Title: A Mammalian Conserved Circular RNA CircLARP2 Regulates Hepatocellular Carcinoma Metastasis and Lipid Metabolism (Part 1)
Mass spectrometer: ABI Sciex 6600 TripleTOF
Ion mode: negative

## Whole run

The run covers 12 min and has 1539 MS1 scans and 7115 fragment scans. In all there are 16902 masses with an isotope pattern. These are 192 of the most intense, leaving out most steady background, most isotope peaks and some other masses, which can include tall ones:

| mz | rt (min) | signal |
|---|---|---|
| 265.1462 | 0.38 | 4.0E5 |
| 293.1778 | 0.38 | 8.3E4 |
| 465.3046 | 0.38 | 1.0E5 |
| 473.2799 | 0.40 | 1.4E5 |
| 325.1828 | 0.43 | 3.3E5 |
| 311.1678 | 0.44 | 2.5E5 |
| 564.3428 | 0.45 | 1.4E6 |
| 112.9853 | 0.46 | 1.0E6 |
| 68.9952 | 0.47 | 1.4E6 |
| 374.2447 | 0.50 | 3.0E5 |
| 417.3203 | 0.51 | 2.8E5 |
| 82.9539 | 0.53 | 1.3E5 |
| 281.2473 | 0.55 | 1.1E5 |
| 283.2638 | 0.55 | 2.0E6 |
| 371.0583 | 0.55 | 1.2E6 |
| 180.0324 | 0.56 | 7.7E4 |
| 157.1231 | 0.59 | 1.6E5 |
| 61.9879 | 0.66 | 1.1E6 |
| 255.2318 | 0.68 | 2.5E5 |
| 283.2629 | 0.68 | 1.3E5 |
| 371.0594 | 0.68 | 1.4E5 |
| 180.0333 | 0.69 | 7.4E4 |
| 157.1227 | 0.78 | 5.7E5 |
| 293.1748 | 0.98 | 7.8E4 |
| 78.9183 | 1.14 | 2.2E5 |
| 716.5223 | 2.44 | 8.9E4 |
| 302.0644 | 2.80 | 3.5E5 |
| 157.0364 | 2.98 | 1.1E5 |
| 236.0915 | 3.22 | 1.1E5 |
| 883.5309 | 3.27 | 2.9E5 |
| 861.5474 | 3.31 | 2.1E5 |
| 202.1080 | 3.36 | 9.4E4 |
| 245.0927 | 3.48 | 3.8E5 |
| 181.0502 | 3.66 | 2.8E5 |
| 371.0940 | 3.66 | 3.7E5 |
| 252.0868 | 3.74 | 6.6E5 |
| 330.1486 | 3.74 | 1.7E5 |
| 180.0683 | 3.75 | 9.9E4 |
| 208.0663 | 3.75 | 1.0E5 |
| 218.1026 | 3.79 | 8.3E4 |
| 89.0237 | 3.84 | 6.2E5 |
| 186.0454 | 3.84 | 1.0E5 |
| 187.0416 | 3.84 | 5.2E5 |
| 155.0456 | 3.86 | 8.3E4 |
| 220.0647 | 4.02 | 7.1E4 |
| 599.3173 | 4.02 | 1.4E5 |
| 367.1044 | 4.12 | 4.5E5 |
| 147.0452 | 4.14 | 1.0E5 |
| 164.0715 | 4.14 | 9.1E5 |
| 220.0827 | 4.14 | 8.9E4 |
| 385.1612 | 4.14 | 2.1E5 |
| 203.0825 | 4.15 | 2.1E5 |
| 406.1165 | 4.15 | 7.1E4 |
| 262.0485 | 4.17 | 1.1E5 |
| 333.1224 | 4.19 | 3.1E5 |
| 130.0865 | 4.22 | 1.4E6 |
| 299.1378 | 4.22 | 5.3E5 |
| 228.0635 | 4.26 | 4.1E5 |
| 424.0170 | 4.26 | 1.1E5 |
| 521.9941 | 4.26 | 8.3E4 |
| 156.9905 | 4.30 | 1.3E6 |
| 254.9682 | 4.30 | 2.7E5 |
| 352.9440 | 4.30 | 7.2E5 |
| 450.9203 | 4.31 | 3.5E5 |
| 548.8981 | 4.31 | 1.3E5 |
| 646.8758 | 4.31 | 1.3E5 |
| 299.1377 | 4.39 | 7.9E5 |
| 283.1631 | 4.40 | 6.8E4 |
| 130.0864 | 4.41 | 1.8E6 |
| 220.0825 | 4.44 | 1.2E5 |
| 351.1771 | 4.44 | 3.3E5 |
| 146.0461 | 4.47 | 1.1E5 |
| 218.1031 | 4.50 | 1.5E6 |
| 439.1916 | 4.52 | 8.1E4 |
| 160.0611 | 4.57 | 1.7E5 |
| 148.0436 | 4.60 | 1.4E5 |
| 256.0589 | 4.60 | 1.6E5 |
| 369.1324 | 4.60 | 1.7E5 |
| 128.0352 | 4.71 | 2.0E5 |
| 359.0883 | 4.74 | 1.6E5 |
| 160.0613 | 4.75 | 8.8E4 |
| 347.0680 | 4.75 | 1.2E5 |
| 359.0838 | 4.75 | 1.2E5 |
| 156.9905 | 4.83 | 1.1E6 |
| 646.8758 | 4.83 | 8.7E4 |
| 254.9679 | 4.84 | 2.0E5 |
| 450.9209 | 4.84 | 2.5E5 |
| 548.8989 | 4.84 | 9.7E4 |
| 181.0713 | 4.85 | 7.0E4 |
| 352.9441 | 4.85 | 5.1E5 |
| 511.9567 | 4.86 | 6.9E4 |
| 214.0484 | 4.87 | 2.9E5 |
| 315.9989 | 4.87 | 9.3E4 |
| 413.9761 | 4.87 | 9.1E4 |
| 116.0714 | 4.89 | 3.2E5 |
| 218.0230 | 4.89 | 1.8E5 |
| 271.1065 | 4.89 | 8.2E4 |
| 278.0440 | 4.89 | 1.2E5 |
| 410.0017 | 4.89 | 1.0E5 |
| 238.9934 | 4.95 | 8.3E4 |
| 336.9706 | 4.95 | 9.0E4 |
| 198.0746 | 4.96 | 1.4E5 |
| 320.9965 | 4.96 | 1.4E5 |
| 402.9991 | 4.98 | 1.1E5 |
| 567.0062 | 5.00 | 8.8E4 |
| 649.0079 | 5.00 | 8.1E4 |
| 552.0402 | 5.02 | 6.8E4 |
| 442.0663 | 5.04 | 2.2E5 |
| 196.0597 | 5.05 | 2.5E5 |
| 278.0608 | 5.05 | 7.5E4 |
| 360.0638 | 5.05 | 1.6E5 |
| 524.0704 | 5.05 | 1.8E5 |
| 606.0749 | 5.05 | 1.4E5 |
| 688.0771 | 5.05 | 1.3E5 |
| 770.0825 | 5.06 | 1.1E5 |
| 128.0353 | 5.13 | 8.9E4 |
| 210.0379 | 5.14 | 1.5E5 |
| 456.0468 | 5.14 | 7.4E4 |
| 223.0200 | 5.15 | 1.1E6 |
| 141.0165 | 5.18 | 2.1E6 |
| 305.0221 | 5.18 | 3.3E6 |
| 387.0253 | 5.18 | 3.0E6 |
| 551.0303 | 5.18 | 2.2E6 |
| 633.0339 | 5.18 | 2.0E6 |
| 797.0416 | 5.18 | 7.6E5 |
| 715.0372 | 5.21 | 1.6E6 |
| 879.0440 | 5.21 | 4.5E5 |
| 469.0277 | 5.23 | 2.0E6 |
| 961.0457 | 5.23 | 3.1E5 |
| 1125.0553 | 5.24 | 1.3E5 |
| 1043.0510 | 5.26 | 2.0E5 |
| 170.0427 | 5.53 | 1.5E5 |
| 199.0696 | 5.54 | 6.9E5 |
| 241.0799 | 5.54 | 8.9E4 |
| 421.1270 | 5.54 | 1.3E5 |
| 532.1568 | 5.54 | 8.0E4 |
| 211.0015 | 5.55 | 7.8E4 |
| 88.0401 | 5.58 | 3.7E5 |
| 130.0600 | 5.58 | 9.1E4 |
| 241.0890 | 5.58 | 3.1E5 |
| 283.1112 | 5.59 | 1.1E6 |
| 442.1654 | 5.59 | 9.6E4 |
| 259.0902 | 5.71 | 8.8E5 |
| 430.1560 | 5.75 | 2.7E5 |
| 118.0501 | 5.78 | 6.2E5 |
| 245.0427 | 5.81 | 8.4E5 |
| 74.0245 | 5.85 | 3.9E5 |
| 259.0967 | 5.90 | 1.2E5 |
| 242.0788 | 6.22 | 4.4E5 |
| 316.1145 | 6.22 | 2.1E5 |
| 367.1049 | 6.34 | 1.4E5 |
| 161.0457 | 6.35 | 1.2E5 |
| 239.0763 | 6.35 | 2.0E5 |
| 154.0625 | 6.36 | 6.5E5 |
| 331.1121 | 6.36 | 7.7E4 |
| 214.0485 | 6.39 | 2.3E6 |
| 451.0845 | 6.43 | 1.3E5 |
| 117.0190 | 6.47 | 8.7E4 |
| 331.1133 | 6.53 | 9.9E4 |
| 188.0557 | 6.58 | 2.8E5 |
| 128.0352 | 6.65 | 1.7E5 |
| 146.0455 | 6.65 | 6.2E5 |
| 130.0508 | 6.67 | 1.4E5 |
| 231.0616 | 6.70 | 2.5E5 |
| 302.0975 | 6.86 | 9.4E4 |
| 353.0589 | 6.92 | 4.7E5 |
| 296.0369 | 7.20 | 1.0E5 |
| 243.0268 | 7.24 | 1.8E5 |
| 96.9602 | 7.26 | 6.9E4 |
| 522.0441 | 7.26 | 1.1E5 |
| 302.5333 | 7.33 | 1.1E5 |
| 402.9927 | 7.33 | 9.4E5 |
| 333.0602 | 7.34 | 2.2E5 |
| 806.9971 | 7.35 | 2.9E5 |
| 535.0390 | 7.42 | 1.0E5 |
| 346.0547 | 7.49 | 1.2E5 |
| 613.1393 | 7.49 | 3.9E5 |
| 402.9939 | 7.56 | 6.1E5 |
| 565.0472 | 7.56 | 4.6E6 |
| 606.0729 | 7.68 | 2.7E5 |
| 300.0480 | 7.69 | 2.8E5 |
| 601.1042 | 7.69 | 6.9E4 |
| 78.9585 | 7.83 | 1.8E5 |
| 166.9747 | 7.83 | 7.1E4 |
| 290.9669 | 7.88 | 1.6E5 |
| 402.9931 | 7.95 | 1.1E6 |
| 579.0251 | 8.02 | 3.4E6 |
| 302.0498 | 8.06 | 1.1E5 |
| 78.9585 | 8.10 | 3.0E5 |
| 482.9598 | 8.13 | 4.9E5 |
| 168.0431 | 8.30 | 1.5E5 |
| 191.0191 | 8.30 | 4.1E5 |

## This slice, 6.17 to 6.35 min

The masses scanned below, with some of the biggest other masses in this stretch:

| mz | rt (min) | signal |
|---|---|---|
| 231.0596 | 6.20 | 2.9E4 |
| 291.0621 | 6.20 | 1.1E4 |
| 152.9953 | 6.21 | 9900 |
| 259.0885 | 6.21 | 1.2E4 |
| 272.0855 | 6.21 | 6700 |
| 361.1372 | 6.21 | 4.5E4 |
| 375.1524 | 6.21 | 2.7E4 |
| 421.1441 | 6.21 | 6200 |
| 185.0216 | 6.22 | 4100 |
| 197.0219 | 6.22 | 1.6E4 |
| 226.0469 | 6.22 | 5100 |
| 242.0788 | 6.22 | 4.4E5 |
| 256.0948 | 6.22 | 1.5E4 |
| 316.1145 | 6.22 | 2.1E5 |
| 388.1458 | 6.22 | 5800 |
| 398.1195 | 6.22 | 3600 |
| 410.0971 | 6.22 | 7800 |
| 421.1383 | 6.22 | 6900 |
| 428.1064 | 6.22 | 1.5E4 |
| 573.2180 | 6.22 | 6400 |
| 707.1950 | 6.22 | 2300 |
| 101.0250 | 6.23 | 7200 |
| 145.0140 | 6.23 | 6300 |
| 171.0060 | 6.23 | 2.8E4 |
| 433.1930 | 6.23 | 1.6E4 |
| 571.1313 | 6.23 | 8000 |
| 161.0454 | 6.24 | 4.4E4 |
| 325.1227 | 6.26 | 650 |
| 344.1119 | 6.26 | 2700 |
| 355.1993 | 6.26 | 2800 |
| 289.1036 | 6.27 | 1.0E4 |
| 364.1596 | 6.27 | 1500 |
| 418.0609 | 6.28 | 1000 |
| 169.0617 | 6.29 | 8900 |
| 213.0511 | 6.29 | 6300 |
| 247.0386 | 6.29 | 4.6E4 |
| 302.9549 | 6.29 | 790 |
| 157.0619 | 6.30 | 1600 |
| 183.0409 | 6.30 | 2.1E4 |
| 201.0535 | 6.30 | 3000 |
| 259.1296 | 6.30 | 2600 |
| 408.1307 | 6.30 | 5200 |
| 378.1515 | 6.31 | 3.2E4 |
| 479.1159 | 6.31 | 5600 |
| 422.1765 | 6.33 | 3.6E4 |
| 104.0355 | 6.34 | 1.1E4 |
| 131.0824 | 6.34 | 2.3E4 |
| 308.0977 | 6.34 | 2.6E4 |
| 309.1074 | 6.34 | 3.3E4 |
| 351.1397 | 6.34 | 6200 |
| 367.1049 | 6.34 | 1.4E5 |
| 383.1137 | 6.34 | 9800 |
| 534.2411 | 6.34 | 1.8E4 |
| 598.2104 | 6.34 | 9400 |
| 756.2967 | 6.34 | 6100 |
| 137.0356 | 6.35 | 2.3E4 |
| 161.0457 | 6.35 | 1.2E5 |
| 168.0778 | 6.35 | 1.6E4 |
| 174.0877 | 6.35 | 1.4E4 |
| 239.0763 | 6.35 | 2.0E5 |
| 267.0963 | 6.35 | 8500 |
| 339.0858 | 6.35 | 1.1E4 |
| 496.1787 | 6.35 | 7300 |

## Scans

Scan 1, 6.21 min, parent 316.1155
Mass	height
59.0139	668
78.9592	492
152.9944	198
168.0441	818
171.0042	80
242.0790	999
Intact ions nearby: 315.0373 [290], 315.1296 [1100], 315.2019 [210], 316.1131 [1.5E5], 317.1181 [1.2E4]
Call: Best structure, with high confidence: Glycero-3-phosphocholine, C[N+](C)(C)CCOP(=O)([O-])OCC(O)CO (C8H20NO6P, [M+CH3COO]-). Estimated probability 0.99. Likely class: Glycerophospholipids.
Peak assignments:
  242.0790 C7H17NO6P- (loss of C3H6O2)
  168.0441 C4H11NO4P- (loss of C6H12O4)
  78.9592 O3P- metaphosphate
  59.0139 C2H3O2-
Possible structures for C8H20NO6P [M+CH3COO]- (probability):
  Glycero-3-phosphocholine, C[N+](C)(C)CCOP(=O)([O-])OCC(O)CO (0.99)
  none of these (0.01)

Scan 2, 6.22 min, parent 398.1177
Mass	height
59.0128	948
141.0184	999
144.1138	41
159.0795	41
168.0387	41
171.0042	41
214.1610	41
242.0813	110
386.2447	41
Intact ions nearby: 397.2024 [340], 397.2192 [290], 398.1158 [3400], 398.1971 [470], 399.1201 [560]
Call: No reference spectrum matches. Formula candidates: C16H20N3O9-, score 0.13. Low-mass fragments fit 59.0128 C2H3O2-.

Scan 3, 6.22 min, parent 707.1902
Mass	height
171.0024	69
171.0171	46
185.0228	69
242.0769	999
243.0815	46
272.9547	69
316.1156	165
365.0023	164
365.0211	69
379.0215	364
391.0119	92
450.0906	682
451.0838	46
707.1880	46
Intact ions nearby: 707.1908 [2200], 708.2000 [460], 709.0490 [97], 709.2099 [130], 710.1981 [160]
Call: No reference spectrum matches. Formula candidates: C24H40N2O20P-, score 0.09.

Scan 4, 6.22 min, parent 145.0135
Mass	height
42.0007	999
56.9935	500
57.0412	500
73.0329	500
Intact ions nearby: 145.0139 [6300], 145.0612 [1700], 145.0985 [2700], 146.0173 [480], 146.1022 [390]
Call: Tentative composition C5H5O5-. Some main peaks are unassigned, so the spectrum may be mixed.

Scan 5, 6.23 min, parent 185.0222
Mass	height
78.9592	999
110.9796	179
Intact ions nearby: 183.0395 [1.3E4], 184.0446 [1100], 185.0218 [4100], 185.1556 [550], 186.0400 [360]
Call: C4H10O6P-; most likely C4H11O6P as [M-H]-. No structure assigned. A better scan would help confirm this. Estimated probability 0.85.
Peak assignments:
  78.9592 O3P- (loss of C4H10O3)
Possible structures for C4H11O6P [M-H]- (probability):
  2,3-dihydroxypropyl methyl hydrogen phosphate, COP(=O)(O)OCC(O)CO (0.13)
  O=P(O)(O)OCC(O)CCO (in silico) (0.04)
  none of these (0.83)

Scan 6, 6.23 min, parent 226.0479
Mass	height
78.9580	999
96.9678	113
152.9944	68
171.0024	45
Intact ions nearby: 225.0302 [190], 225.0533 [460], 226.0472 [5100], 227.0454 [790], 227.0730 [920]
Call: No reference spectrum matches. Formula candidates: C6H13NO6P-, score 0.32.

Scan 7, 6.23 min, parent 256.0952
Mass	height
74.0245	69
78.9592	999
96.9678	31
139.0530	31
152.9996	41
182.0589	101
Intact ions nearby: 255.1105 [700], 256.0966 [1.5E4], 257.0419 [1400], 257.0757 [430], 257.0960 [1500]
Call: Elutes with scan 1, and together they fit one molecule, C8H20NO6P, as [M+CH3COO]- there and [M-H]- here. That would make the ion C8H19NO6P-.
Peak assignments:
  182.0589 C5H13NO4P- (loss of C3H6O2)
  78.9592 O3P- (loss of C8H19NO3)
  74.0245 C2H4NO2- (loss of C6H15O4P)

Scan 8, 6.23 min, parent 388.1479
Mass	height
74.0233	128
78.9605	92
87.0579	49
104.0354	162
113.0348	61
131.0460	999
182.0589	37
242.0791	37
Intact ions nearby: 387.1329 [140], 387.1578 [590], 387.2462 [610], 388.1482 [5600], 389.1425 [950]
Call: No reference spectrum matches. Formula: undetermined. Low-mass fragments fit 113.0348 C4H5N2O2-, 104.0354 C3H6NO3-.

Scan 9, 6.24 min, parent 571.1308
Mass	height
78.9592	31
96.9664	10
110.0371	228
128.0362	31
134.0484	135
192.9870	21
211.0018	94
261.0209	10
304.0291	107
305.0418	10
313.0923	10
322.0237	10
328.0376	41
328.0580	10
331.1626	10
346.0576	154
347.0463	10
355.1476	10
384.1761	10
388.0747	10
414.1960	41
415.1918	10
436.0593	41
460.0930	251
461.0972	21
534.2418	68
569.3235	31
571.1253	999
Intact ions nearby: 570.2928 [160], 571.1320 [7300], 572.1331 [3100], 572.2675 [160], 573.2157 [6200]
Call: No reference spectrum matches. Formula: undetermined.

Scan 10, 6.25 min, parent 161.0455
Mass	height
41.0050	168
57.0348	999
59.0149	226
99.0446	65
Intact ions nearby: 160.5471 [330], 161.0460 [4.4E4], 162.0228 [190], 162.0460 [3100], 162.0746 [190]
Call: The ion is C6H9O5-. Estimated probability 1.00.
Peak assignments:
  99.0446 C5H7O2- (loss of CH2O3)
  59.0149 C2H3O2- (loss of C4H6O3)
  57.0348 C3H5O- (loss of C3H4O4)

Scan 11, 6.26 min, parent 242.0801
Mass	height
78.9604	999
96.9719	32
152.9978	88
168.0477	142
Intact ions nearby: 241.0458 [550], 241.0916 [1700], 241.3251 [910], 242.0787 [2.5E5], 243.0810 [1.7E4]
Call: C7H17NO6P-; most likely C7H18NO6P as [M-H]-. No structure assigned. Estimated probability 0.96.
Peak assignments:
  78.9604 O3P- (loss of C7H17NO3)

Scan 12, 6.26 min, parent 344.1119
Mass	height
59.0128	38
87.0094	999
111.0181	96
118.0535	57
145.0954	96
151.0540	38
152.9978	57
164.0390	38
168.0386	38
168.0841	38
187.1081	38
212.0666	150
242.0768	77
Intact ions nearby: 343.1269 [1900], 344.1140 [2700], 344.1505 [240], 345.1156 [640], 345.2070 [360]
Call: Tentative composition C13H18N3O8-. A better scan would help confirm this. Estimated probability 0.68.
Peak assignments:
  242.0768 C9H12N3O5- (loss of C4H6O3)
  212.0666 C8H10N3O4- (loss of C5H8O4)
  87.0094 C3H3O3-

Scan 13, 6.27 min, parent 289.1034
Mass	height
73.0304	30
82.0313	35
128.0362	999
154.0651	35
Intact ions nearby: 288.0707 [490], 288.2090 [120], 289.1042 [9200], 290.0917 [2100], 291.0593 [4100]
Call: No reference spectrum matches. Formula candidates: C11H17N2O7-, score 0.37.

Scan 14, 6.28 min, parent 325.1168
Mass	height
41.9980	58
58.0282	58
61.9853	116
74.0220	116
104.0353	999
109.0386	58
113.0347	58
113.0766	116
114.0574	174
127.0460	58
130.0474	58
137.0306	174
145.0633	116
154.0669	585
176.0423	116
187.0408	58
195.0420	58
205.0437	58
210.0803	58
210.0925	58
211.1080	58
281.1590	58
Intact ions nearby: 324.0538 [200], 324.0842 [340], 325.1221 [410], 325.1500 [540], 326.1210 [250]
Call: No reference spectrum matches. Formula: undetermined. Low-mass fragments fit 114.0574 C5H8NO2-, 113.0347 C4H5N2O2-, 104.0353 C3H6NO3-.

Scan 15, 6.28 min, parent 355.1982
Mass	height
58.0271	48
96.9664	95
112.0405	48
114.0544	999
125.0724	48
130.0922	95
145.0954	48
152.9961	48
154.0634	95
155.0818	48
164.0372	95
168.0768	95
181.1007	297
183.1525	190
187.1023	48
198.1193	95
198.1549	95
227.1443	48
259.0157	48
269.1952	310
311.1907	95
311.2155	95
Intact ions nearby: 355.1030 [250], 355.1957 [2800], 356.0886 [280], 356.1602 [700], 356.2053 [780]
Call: Tentative composition C16H27N4O5-. Estimated probability 0.73.
Peak assignments:
  168.0768 C7H10N3O2- (loss of C9H17NO3)
  155.0818 C7H11N2O2-
  125.0724 C6H9N2O-
  112.0405 C5H6NO2-

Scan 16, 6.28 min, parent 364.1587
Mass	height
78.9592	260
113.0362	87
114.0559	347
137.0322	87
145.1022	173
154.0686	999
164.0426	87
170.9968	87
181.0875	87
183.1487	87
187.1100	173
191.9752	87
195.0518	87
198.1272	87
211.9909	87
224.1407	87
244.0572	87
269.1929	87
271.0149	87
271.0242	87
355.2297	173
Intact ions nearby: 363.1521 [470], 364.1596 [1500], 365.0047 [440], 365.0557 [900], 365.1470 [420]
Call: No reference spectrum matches. Formula: undetermined. Low-mass fragments fit 145.1022 C11H13-, 114.0559 C5H8NO2-.

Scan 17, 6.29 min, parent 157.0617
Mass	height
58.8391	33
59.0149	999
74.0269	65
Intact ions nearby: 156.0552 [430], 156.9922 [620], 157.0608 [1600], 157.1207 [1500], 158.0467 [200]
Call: Tentative composition C6H9N2O3-. A better scan would help confirm this. Estimated probability 0.88. The spectrum may be mixed.
Peak assignments:
  59.0149 C2H3O2- (loss of C4H6N2O)
Possible structures for C6H10N2O3 [M-H]- (probability):
  5-hydroxyectoine, CC1=NC(C(=O)O)C(O)CN1 (0.21)
  5-hydroxyiminopiperidine-2-carboxylic acid, O=C(O)C1CCC(=NO)CN1 (0.08)
  2-(3-oxopiperazin-2-yl)acetic acid, O=C(O)CC1NCCNC1=O (0.05)
  none of these (0.66)

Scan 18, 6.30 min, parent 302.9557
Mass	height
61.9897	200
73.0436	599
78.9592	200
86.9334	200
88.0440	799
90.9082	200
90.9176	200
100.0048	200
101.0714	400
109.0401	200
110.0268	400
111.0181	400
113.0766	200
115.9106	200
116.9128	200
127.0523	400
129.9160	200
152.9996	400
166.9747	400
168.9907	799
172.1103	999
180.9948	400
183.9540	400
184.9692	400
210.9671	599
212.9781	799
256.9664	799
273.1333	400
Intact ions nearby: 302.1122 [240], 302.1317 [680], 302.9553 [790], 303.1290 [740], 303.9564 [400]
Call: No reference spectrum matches. Formula: undetermined. Low-mass fragments fit 101.0714 C4H9N2O-, 100.0048 C3H2NO3-. The spectrum may be mixed.

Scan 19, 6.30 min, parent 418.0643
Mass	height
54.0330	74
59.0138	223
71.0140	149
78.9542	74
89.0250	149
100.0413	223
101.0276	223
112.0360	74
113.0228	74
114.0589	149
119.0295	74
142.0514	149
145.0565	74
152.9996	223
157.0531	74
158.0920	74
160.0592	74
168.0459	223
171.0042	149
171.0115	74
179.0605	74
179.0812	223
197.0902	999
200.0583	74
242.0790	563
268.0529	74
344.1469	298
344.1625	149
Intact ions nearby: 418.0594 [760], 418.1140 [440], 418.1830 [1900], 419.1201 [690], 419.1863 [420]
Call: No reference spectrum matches. Formula: undetermined. Low-mass fragments fit 142.0514 C6H8NO3-, 100.0413 C4H6NO2-, 89.0250 C3H5O3-, 71.0140 C3H3O2-, 59.0138 C2H3O2-.

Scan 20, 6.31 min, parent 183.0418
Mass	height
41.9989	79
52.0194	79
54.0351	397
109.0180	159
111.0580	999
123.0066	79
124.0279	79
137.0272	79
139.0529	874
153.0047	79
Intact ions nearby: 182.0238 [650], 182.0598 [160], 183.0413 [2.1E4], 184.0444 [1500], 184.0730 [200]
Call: Tentative composition C7H7N2O4-. A better scan would help confirm this.

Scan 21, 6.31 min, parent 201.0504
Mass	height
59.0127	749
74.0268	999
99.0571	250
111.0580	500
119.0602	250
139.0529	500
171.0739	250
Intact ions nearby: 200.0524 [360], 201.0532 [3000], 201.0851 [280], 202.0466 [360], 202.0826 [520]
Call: Tentative composition C7H9N2O5-. Another ion of the same compound would help confirm this. Some main peaks are unassigned, so the spectrum may be mixed.

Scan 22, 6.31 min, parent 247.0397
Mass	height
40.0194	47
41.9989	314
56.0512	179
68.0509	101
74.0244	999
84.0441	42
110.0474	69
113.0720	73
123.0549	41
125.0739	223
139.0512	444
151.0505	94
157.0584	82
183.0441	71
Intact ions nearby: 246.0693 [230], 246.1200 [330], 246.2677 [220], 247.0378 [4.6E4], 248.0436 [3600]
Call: C8H11N2O5S-; most likely C8H12N2O5S as [M-H]-. No structure assigned. Estimated probability 0.99. Likely class: Carboxylic acids and derivatives.
Peak assignments:
  151.0505 C7H7N2O2- (loss of CH4O3S)
  139.0512 C6H7N2O2- (loss of C2H4O3S)
  113.0720 C5H9N2O- (loss of C3H2O4S)
  74.0244 C2H4NO2- (loss of C6H7NO3S)
  68.0509 C4H6N- (loss of C4H5NO5S)
  56.0512 C3H6N- (loss of C5H5NO5S)
  41.9989 CNO-
  40.0194 C2H2N-

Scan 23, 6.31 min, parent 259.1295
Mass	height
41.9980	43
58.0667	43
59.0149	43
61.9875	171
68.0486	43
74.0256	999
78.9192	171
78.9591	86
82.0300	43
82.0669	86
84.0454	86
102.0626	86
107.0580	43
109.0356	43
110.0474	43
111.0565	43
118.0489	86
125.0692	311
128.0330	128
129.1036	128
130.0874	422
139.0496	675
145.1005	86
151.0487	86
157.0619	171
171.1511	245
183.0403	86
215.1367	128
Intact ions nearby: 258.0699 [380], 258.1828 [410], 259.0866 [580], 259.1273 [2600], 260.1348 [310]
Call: Tentative composition C11H19N2O5-. Estimated probability 0.80. Likely class: Carboxylic acids and derivatives. A better scan would help confirm this.
Peak assignments:
  171.1511 C9H19N2O- (loss of C2O4)
  157.0619 C6H9N2O3- (loss of C5H10O2)
  130.0874 C6H12NO2- (loss of C5H7NO3)
  129.1036 C6H13N2O- (loss of C5H6O4)
  111.0565 C5H7N2O- (loss of C6H12O4)
  84.0454 C4H6NO- (loss of C7H13NO4)
  82.0669 C5H8N- (loss of C6H11NO5)
  82.0300 C4H4NO- (loss of C7H15NO4)
  74.0256 C2H4NO2- (loss of C9H15NO3)
  59.0149 C2H3O2-
  58.0667 C3H8N-
  41.9980 CNO-

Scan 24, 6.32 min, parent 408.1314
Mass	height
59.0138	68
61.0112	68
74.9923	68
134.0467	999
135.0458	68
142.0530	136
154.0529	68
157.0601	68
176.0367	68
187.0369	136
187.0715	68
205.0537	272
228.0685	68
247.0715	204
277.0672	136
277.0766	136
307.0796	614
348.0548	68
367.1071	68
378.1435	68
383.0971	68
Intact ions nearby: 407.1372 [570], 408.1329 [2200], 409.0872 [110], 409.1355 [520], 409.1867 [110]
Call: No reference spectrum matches. Formula: undetermined. Neutral losses: C8H13NO5 to 205.0537. Low-mass fragments fit 59.0138 C2H3O2-.

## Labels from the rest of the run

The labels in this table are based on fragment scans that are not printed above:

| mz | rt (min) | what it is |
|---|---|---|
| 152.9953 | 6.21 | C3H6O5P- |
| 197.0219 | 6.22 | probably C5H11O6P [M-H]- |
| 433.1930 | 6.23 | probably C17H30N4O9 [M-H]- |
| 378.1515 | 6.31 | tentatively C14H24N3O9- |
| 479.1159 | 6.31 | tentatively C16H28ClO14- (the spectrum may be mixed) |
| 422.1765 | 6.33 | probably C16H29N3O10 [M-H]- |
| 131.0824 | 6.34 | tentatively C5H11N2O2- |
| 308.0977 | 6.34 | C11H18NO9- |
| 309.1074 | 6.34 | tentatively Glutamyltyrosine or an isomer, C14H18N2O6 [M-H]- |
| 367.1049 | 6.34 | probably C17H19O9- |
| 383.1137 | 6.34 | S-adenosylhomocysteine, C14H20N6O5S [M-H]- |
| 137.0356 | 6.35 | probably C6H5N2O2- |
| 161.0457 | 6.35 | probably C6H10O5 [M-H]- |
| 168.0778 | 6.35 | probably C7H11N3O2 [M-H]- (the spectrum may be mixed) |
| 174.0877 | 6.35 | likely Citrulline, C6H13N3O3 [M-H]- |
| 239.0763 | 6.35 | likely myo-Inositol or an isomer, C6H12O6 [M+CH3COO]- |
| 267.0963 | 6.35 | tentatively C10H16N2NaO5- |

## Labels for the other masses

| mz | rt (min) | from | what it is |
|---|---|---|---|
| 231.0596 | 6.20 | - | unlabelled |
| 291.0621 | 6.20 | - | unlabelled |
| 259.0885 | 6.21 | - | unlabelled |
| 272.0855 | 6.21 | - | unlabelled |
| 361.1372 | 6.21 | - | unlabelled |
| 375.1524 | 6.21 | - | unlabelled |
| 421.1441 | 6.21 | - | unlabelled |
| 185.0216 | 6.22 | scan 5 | probably C4H11O6P [M-H]- |
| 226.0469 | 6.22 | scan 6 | unlabelled |
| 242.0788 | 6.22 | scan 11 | probably C7H18NO6P [M-H]- |
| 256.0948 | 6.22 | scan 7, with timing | probably [M-H]- of the molecule that gives 316.1145 (Glycero-3-phosphocholine) |
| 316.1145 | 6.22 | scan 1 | Glycero-3-phosphocholine, C8H20NO6P [M+CH3COO]- |
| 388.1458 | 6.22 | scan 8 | unlabelled |
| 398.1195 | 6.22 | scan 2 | unlabelled |
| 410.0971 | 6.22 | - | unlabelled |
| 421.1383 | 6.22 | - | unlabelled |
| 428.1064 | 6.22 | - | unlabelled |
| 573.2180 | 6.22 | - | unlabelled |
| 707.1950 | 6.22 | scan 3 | unlabelled |
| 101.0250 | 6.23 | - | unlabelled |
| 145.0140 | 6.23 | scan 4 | tentatively C5H5O5- (the spectrum may be mixed) |
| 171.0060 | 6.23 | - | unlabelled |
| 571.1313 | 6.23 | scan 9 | unlabelled |
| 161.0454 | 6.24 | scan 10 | C6H9O5- |
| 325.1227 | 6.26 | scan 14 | unlabelled |
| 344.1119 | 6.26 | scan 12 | tentatively C13H18N3O8- |
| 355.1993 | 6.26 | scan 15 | tentatively C16H27N4O5- |
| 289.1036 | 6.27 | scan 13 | unlabelled |
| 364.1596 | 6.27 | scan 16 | unlabelled |
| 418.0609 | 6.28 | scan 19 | unlabelled |
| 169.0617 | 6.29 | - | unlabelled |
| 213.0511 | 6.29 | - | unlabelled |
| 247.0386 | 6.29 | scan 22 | probably C8H12N2O5S [M-H]- |
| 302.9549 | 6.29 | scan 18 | unlabelled |
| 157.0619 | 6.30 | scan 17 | tentatively C6H9N2O3- (the spectrum may be mixed) |
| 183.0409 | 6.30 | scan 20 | tentatively C7H7N2O4- |
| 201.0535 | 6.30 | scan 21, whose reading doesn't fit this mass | unlabelled |
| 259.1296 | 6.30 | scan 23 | tentatively C11H19N2O5- |
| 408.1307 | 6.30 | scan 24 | unlabelled |
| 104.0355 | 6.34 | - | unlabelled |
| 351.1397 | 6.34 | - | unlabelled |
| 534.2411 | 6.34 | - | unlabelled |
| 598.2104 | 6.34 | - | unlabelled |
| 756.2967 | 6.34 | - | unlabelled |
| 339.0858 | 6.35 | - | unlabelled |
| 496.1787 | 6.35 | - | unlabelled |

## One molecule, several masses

- At 6.22 min, 2 masses probably come from one molecule, Glycero-3-phosphocholine (C8H20NO6P): 316.1145 [M+CH3COO]- and 256.0948 [M-H]-.